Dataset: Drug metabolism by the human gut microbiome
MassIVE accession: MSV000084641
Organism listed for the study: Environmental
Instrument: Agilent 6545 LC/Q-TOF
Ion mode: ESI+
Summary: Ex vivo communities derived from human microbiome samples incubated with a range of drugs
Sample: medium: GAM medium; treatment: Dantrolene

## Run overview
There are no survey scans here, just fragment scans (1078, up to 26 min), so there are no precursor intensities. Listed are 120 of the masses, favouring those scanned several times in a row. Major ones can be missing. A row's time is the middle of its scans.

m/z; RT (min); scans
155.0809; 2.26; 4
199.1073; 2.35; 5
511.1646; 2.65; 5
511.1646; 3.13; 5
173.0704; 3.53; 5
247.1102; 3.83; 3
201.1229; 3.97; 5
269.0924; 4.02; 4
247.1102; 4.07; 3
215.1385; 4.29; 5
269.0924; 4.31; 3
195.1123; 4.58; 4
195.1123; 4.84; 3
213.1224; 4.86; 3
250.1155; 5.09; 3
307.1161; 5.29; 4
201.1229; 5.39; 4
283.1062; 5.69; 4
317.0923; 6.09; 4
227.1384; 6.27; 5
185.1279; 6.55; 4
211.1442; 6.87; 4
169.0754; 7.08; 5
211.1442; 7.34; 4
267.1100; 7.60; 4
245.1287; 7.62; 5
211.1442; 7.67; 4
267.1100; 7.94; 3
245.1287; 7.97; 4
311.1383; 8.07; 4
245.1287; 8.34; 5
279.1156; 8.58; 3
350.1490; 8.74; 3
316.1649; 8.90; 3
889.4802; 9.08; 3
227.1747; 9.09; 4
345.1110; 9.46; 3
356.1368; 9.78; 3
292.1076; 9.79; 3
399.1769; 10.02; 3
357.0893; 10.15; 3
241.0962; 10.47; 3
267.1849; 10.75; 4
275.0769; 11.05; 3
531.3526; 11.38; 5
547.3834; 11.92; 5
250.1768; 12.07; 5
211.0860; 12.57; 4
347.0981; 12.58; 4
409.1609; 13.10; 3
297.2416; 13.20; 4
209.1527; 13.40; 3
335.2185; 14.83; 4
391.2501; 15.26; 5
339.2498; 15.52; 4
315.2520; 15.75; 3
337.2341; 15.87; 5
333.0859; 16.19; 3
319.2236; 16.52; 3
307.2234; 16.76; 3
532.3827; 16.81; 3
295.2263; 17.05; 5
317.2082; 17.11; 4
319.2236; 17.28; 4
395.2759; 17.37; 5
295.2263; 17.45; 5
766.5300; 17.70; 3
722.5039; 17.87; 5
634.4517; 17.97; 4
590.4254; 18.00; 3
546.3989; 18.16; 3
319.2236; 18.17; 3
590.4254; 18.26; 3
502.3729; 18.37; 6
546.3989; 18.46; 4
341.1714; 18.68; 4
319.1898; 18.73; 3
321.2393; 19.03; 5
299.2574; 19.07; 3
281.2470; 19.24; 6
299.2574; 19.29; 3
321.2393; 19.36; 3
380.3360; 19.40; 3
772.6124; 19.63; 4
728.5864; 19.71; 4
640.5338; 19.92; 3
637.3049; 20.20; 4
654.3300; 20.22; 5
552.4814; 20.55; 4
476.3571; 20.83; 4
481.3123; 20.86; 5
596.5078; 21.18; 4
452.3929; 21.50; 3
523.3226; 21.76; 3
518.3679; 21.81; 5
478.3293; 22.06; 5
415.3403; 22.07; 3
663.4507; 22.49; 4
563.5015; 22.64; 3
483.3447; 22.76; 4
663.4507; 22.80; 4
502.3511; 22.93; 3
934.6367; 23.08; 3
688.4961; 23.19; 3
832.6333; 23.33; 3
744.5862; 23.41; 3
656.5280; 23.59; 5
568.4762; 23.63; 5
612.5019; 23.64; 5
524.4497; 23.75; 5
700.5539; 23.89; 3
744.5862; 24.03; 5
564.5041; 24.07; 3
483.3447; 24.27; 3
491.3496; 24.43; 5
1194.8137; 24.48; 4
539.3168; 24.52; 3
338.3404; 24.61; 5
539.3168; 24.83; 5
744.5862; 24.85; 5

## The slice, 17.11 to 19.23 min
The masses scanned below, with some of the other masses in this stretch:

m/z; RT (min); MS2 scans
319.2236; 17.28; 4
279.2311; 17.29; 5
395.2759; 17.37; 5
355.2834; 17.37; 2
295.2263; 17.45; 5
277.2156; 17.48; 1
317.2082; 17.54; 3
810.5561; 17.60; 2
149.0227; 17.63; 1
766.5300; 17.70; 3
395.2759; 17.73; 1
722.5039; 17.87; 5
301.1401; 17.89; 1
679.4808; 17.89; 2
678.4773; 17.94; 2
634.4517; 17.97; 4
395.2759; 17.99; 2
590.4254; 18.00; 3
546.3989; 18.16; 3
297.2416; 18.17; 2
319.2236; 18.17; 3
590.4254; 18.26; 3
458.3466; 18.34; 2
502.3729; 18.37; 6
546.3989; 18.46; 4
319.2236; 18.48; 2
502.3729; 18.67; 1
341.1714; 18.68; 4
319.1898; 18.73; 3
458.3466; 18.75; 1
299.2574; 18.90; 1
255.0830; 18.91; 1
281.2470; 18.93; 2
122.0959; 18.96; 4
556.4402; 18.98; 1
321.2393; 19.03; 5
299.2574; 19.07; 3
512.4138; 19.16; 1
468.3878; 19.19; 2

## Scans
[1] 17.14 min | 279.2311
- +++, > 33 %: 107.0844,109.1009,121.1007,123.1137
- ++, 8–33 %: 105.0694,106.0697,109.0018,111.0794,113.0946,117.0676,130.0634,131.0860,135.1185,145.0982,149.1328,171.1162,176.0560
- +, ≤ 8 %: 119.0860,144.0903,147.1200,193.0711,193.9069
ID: Composition C18H31O2+; not identified further. Estimated probability 1.00.
Fragment ions:
- 105.0694 C8H9+
- 107.0844 C8H11+
- 109.1009 C8H13+
- 111.0794 C7H11O+
- 113.0946 C7H13O+
- 119.0860 C9H11+
- 121.1007 C9H13+
- 131.0860 C10H11+
- 149.1328 C11H17+

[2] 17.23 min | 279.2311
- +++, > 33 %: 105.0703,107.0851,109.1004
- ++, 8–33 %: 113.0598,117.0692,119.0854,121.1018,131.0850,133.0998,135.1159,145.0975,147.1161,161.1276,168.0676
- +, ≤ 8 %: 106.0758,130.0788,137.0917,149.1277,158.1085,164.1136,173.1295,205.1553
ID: Composition C18H31O2+; not identified further. Estimated probability 1.00.
Fragment ions:
- 105.0703 C8H9+
- 107.0851 C8H11+
- 109.1004 C8H13+
- 113.0598 C6H9O2+
- 117.0692 C9H9+
- 119.0854 C9H11+
- 121.1018 C9H13+
- 131.0850 C10H11+
- 133.0998 C10H13+
- 135.1159 C10H15+
- 147.1161 C11H15+

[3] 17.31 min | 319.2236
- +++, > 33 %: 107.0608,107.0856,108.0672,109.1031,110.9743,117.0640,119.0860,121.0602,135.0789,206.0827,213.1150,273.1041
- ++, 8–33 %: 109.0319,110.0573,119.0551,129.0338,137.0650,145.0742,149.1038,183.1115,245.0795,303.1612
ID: By mass alone: 119.0860 C9H11+, 117.0640 C4H9N2O2+, 107.0856 C8H11+. No formula scored well. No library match.

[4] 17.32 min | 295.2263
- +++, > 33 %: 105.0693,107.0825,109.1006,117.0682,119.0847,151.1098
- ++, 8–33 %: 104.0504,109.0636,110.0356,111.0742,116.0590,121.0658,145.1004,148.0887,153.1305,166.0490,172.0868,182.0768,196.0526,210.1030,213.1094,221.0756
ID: C18H31O3+; most likely C18H30O3 as [M+H]+. No structure assigned. Estimated probability 0.71.
Fragment ions:
- 105.0693 C8H9+
- 109.0636 C7H9O+
- 109.1006 C8H13+
- 117.0682 C9H9+
- 119.0847 C9H11+
- 145.1004 C11H13+
- 151.1098 C10H15O+

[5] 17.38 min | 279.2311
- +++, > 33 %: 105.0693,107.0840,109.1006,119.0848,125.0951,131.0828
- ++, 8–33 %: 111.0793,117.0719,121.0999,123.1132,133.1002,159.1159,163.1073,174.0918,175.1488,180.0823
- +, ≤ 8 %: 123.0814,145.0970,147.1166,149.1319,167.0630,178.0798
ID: Composition C18H31O2+; not identified further. Estimated probability 1.00.
Fragment ions:
- 105.0693 C8H9+
- 107.0840 C8H11+
- 109.1006 C8H13+
- 111.0793 C7H11O+
- 119.0848 C9H11+
- 121.0999 C9H13+
- 125.0951 C8H13O+
- 133.1002 C10H13+
- 149.1319 C11H17+
- 175.1488 C13H19+

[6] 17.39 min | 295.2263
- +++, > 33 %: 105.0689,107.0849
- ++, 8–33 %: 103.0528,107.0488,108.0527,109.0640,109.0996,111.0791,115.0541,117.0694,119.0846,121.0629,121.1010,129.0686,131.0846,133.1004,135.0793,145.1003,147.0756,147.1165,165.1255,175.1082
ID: Composition C18H31O3+; not identified further. Estimated probability 1.00.
Fragment ions:
- 103.0528 C8H7+
- 105.0689 C8H9+
- 107.0488 C7H7O+
- 107.0849 C8H11+
- 109.0640 C7H9O+
- 109.0996 C8H13+
- 111.0791 C7H11O+
- 115.0541 C9H7+
- 117.0694 C9H9+
- 119.0846 C9H11+
- 121.0629 C8H9O+
- 121.1010 C9H13+
- 129.0686 C10H9+
- 131.0846 C10H11+
- 133.1004 C10H13+
- 135.0793 C9H11O+
- 145.1003 C11H13+
- 147.1165 C11H15+
- 165.1255 C11H17O+

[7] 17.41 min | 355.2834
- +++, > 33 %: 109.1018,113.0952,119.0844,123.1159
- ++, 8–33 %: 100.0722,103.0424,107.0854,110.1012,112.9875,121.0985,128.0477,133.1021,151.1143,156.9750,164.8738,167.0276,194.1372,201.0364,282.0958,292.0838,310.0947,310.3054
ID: Ion formula probably C21H39O4+.

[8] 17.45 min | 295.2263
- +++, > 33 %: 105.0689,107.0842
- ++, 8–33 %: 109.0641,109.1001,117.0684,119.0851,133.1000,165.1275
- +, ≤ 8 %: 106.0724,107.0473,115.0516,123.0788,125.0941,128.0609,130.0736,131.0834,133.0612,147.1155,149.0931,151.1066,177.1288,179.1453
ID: Composition C18H31O3+; not identified further. Estimated probability 1.00.
Fragment ions:
- 105.0689 C8H9+
- 107.0473 C7H7O+
- 107.0842 C8H11+
- 109.0641 C7H9O+
- 109.1001 C8H13+
- 117.0684 C9H9+
- 119.0851 C9H11+
- 123.0788 C8H11O+
- 125.0941 C8H13O+
- 131.0834 C10H11+
- 133.1000 C10H13+
- 147.1155 C11H15+
- 165.1275 C11H17O+

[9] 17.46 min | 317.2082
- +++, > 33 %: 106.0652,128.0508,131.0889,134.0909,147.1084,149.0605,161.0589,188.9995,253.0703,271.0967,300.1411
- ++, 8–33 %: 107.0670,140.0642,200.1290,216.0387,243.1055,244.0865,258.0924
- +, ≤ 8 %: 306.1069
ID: Composition C18H30NaO3+; not identified further. Another ion of the same compound would help confirm this. Much of the strong signal is not assigned to this ion.

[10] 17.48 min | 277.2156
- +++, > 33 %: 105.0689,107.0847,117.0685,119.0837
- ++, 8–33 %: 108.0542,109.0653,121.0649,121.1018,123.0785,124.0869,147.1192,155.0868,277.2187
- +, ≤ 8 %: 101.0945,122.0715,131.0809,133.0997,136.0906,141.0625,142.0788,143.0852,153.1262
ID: Composition C18H29O2+; not identified further. Estimated probability 1.00.
Fragment ions:
- 101.0945 C6H13O+
- 105.0689 C8H9+
- 107.0847 C8H11+
- 109.0653 C7H9O+
- 117.0685 C9H9+
- 119.0837 C9H11+
- 121.0649 C8H9O+
- 121.1018 C9H13+
- 123.0785 C8H11O+
- 133.0997 C10H13+
- 143.0852 C11H11+
- 153.1262 C10H17O+

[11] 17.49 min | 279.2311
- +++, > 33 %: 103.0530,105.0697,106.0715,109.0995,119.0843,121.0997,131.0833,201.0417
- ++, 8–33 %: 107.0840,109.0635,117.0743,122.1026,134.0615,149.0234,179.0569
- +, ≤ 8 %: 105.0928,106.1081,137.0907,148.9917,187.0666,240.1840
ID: C18H31O2+; most likely C18H30O2 as [M+H]+. No structure assigned. Estimated probability 0.84.
Fragment ions:
- 103.0530 C8H7+
- 105.0697 C8H9+
- 107.0840 C8H11+
- 109.0635 C7H9O+
- 109.0995 C8H13+
- 119.0843 C9H11+
- 121.0997 C9H13+

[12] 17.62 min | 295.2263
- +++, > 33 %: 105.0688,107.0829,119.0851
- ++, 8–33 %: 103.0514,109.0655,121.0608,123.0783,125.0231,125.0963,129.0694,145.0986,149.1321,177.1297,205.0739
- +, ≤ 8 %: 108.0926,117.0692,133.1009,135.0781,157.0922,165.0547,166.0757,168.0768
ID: C18H31O3+; most likely C18H30O3 as [M+H]+. No structure assigned. Estimated probability 0.93.
Fragment ions:
- 105.0688 C8H9+
- 109.0655 C7H9O+
- 117.0692 C9H9+
- 119.0851 C9H11+
- 125.0231 C6H5O3+
- 125.0963 C8H13O+
- 129.0694 C10H9+
- 133.1009 C10H13+
- 149.1321 C11H17+

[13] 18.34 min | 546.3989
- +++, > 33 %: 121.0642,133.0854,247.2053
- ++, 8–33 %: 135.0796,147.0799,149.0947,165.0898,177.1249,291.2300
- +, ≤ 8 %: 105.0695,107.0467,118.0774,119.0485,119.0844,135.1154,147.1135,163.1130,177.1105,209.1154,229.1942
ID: C29H56NO8+; most likely C29H52O8 as [M+NH4]+. No structure assigned. Estimated probability 0.93.
Fragment ions:
- 105.0695 C8H9+
- 119.0485 C8H7O+
- 121.0642 C8H9O+
- 135.0796 C9H11O+
- 135.1154 C10H15+
- 147.0799 C10H11O+
- 149.0947 C10H13O+
- 165.0898 C10H13O2+
- 177.1249 C12H17O+
- 209.1154 C12H17O3+
- 247.2053 C17H27O+
- 291.2300 C19H31O2+
Ranked candidates for C29H52O8 [M+NH4]+:
- CCCCCCCCCc1ccc(OCCOCCOCCOCCOCCOCCOCCO)cc1: 21%
- CCCCCCC(C)(C)c1ccc(OCCOCCOCCOCCOCCOCCOCCO)cc1: 17%
- not listed: 62%

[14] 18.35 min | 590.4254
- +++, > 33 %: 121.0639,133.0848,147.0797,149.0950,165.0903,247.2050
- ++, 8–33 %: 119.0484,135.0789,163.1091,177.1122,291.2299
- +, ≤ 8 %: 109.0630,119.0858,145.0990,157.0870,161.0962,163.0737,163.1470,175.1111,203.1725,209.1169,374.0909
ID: C31H60NO9+; most likely C31H56O9 as [M+NH4]+. No structure assigned. Estimated probability 0.94.
Fragment ions:
- 119.0484 C8H7O+
- 119.0858 C9H11+
- 121.0639 C8H9O+
- 135.0789 C9H11O+
- 147.0797 C10H11O+
- 149.0950 C10H13O+
- 163.0737 C10H11O2+
- 163.1470 C12H19+
- 165.0903 C10H13O2+
- 175.1111 C12H15O+
- 209.1169 C12H17O3+
- 247.2050 C17H27O+
- 291.2299 C19H31O2+
Ranked candidates for C31H56O9 [M+NH4]+:
- CCCCCCCCCc1ccc(OCCOCCOCCOCCOCCOCCOCCOCCO)cc1: 48%
- CCC(C)CCC(CC)c1ccc(OCCOCCOCCOCCOCCOCCOCCOCCO)cc1: 4%
- CCCCCCC(C)(C)c1ccc(OCCOCCOCCOCCOCCOCCOCCOCCO)cc1: 4%
- CCCCC(CCCC)c1ccc(OCCOCCOCCOCCOCCOCCOCCOCCO)cc1: 3%
- not listed: 41%

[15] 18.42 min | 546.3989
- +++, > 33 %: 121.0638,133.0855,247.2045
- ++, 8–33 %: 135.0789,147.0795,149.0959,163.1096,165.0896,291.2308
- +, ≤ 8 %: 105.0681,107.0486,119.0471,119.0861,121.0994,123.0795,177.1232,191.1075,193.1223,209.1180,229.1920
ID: C29H56NO8+; most likely C29H52O8 as [M+NH4]+. No structure assigned. Estimated probability 0.93.
Fragment ions:
- 119.0471 C8H7O+
- 119.0861 C9H11+
- 121.0638 C8H9O+
- 121.0994 C9H13+
- 135.0789 C9H11O+
- 147.0795 C10H11O+
- 149.0959 C10H13O+
- 163.1096 C11H15O+
- 165.0896 C10H13O2+
- 247.2045 C17H27O+
- 291.2308 C19H31O2+
Ranked candidates for C29H52O8 [M+NH4]+:
- CCCCCCCCCc1ccc(OCCOCCOCCOCCOCCOCCOCCO)cc1: 20%
- CCCCCCC(C)(C)c1ccc(OCCOCCOCCOCCOCCOCCOCCO)cc1: 17%
- not listed: 63%

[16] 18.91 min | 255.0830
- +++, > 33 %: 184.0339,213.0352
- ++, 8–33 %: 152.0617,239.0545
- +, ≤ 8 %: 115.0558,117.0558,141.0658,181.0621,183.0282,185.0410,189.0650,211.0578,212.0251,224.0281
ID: C16H15OS+; most likely C16H14OS as [M+H]+. No structure assigned. Estimated probability 0.97. Class: Benzothiophenes.
Fragment ions:
- 185.0410 C12H9S+
- 213.0352 C13H9OS+
Ranked candidates for C16H14OS [M+H]+:
- 2-Isopropylthioxanthone, CC(C)c1ccc2sc3ccccc3c(=O)c2c1: 39%
- not listed: 61%

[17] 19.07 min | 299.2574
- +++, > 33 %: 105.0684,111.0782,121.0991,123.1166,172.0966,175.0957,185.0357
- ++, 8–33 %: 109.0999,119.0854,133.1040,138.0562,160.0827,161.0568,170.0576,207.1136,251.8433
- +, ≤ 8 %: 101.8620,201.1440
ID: C18H35O3+; most likely C18H34O3 as [M+H]+. No structure assigned. Much of the strong signal is not assigned to this ion.

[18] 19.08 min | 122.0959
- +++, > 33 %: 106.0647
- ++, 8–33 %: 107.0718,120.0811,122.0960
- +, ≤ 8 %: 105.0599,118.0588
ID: C8H12N+; most likely C8H11N as [M+H]+. No structure assigned. Estimated probability 0.98. Class: Pyridines and derivatives.
Fragment ions:
- 106.0647 C7H8N+
- 122.0960 precursor
Ranked candidates for C8H11N [M+H]+:
- 2,4,6-Trimethylpyridine, Cc1cc(C)nc(C)c1: 12%
- 2,4,5-trimethylpyridine, Cc1cc(C)c(C)cn1: 3%
- 2,3,6-trimethylpyridine, Cc1ccc(C)c(C)n1: 3%
- 2,3,4-trimethylpyridine, Cc1ccnc(C)c1C: 3%
- 2,3,5-Trimethylpyridine, Cc1cnc(C)c(C)c1: 3%
- not listed: 76%

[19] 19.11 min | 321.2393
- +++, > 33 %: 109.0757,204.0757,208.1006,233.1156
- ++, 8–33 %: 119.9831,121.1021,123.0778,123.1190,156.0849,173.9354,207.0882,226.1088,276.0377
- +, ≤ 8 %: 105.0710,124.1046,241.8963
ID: Elutes with scan 17, and the two masses fit one molecule, C18H34O3, as [M+H]+ there and [M+Na]+ here. That would make the ion C18H34NaO3+.

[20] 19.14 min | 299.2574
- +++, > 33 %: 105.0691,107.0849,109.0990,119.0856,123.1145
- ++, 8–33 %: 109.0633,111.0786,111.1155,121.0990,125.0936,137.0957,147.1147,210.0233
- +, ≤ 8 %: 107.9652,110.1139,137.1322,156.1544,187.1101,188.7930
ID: C18H35O3+; most likely C18H34O3 as [M+H]+. No structure assigned. Estimated probability 0.91. Class: Fatty Acyls.
Fragment ions:
- 105.0691 C8H9+
- 107.0849 C8H11+
- 109.0633 C7H9O+
- 111.0786 C7H11O+
- 111.1155 C8H15+
- 119.0856 C9H11+
- 137.0957 C9H13O+
- 147.1147 C11H15+
Ranked candidates for C18H34O3 [M+H]+:
- FA 18:1+1O, CCCCCCCCC1OC1CCCCCCCC(=O)O: 34%
- not listed: 66%

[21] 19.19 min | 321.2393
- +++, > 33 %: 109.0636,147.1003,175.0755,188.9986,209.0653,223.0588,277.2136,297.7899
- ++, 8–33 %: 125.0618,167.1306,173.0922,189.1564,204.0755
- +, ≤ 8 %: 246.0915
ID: Appears at about the same time as scan 17, and the two masses fit one molecule, C18H34O3, as [M+H]+ there and [M+Na]+ here. So this ion is probably C18H34NaO3+.

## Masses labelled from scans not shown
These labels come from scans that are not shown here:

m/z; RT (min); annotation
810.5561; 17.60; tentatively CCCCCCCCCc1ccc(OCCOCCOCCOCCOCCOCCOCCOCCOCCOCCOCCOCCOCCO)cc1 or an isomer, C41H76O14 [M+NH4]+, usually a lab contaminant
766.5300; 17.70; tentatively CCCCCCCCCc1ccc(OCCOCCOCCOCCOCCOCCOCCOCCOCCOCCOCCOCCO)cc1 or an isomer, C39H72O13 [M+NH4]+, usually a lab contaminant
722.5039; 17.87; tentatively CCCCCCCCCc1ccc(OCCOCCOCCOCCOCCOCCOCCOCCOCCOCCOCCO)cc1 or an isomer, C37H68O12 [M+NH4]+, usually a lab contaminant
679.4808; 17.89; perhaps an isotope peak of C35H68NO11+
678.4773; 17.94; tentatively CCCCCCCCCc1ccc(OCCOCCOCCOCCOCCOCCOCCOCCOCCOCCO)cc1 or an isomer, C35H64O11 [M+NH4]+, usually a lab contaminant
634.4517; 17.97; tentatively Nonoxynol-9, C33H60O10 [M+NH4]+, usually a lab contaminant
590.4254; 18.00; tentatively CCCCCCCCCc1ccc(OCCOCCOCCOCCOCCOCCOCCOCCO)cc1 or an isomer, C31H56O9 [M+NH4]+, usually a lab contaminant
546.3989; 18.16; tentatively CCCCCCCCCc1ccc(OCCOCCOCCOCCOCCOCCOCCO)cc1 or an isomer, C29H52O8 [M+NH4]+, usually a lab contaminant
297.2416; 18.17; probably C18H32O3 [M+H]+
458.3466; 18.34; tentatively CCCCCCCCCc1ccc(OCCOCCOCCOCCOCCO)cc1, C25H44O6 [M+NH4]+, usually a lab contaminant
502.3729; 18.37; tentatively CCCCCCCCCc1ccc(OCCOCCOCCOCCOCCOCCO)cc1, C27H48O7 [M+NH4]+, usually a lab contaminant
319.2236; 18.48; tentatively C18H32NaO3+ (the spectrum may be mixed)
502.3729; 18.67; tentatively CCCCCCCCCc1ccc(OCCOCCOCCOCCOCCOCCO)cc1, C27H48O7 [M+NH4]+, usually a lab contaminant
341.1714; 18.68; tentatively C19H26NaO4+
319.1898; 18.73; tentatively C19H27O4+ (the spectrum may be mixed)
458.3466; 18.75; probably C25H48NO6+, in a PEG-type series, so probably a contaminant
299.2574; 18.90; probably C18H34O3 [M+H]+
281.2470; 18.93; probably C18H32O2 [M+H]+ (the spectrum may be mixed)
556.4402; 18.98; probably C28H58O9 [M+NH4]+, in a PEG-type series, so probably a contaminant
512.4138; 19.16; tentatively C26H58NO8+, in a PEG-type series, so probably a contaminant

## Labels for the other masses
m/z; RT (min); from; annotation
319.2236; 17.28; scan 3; not assigned
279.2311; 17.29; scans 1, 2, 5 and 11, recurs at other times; probably C18H30O2 [M+H]+ (perhaps background, or a peak's tail)
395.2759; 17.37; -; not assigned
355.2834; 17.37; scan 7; tentatively C21H39O4+
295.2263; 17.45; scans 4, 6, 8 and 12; probably C18H30O3 [M+H]+
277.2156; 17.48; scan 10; C18H29O2+
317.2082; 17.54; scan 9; probably C18H30NaO3+ (the spectrum may be mixed)
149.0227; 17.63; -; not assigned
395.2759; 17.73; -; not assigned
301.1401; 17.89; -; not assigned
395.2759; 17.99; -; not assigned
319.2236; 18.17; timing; probably [M+Na]+ of the molecule that gives 297.2416 (C18H32O3)
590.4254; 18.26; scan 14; probably C31H56O9 [M+NH4]+, in a PEG-type series, so probably a contaminant
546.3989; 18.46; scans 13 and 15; probably C29H52O8 [M+NH4]+, in a PEG-type series, so probably a contaminant
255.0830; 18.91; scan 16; probably C16H14OS [M+H]+
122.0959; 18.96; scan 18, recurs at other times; probably C8H11N [M+H]+ (perhaps background, or a peak's tail)
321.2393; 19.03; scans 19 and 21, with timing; probably [M+Na]+ of the molecule that gives 299.2574 (C18H34O3)
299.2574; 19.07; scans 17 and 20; probably C18H34O3 [M+H]+ (the spectrum may be mixed)
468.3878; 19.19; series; likely a PEG-type polymer or detergent, one of a series with steps of C2H4O

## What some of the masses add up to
- At 18.17 min, 2 masses probably come from one molecule, C18H32O3: 297.2416 [M+H]+ and 319.2236 [M+Na]+.
- At 19.07 min, 2 masses probably come from one molecule, C18H34O3: 299.2574 [M+H]+ and 321.2393 [M+Na]+.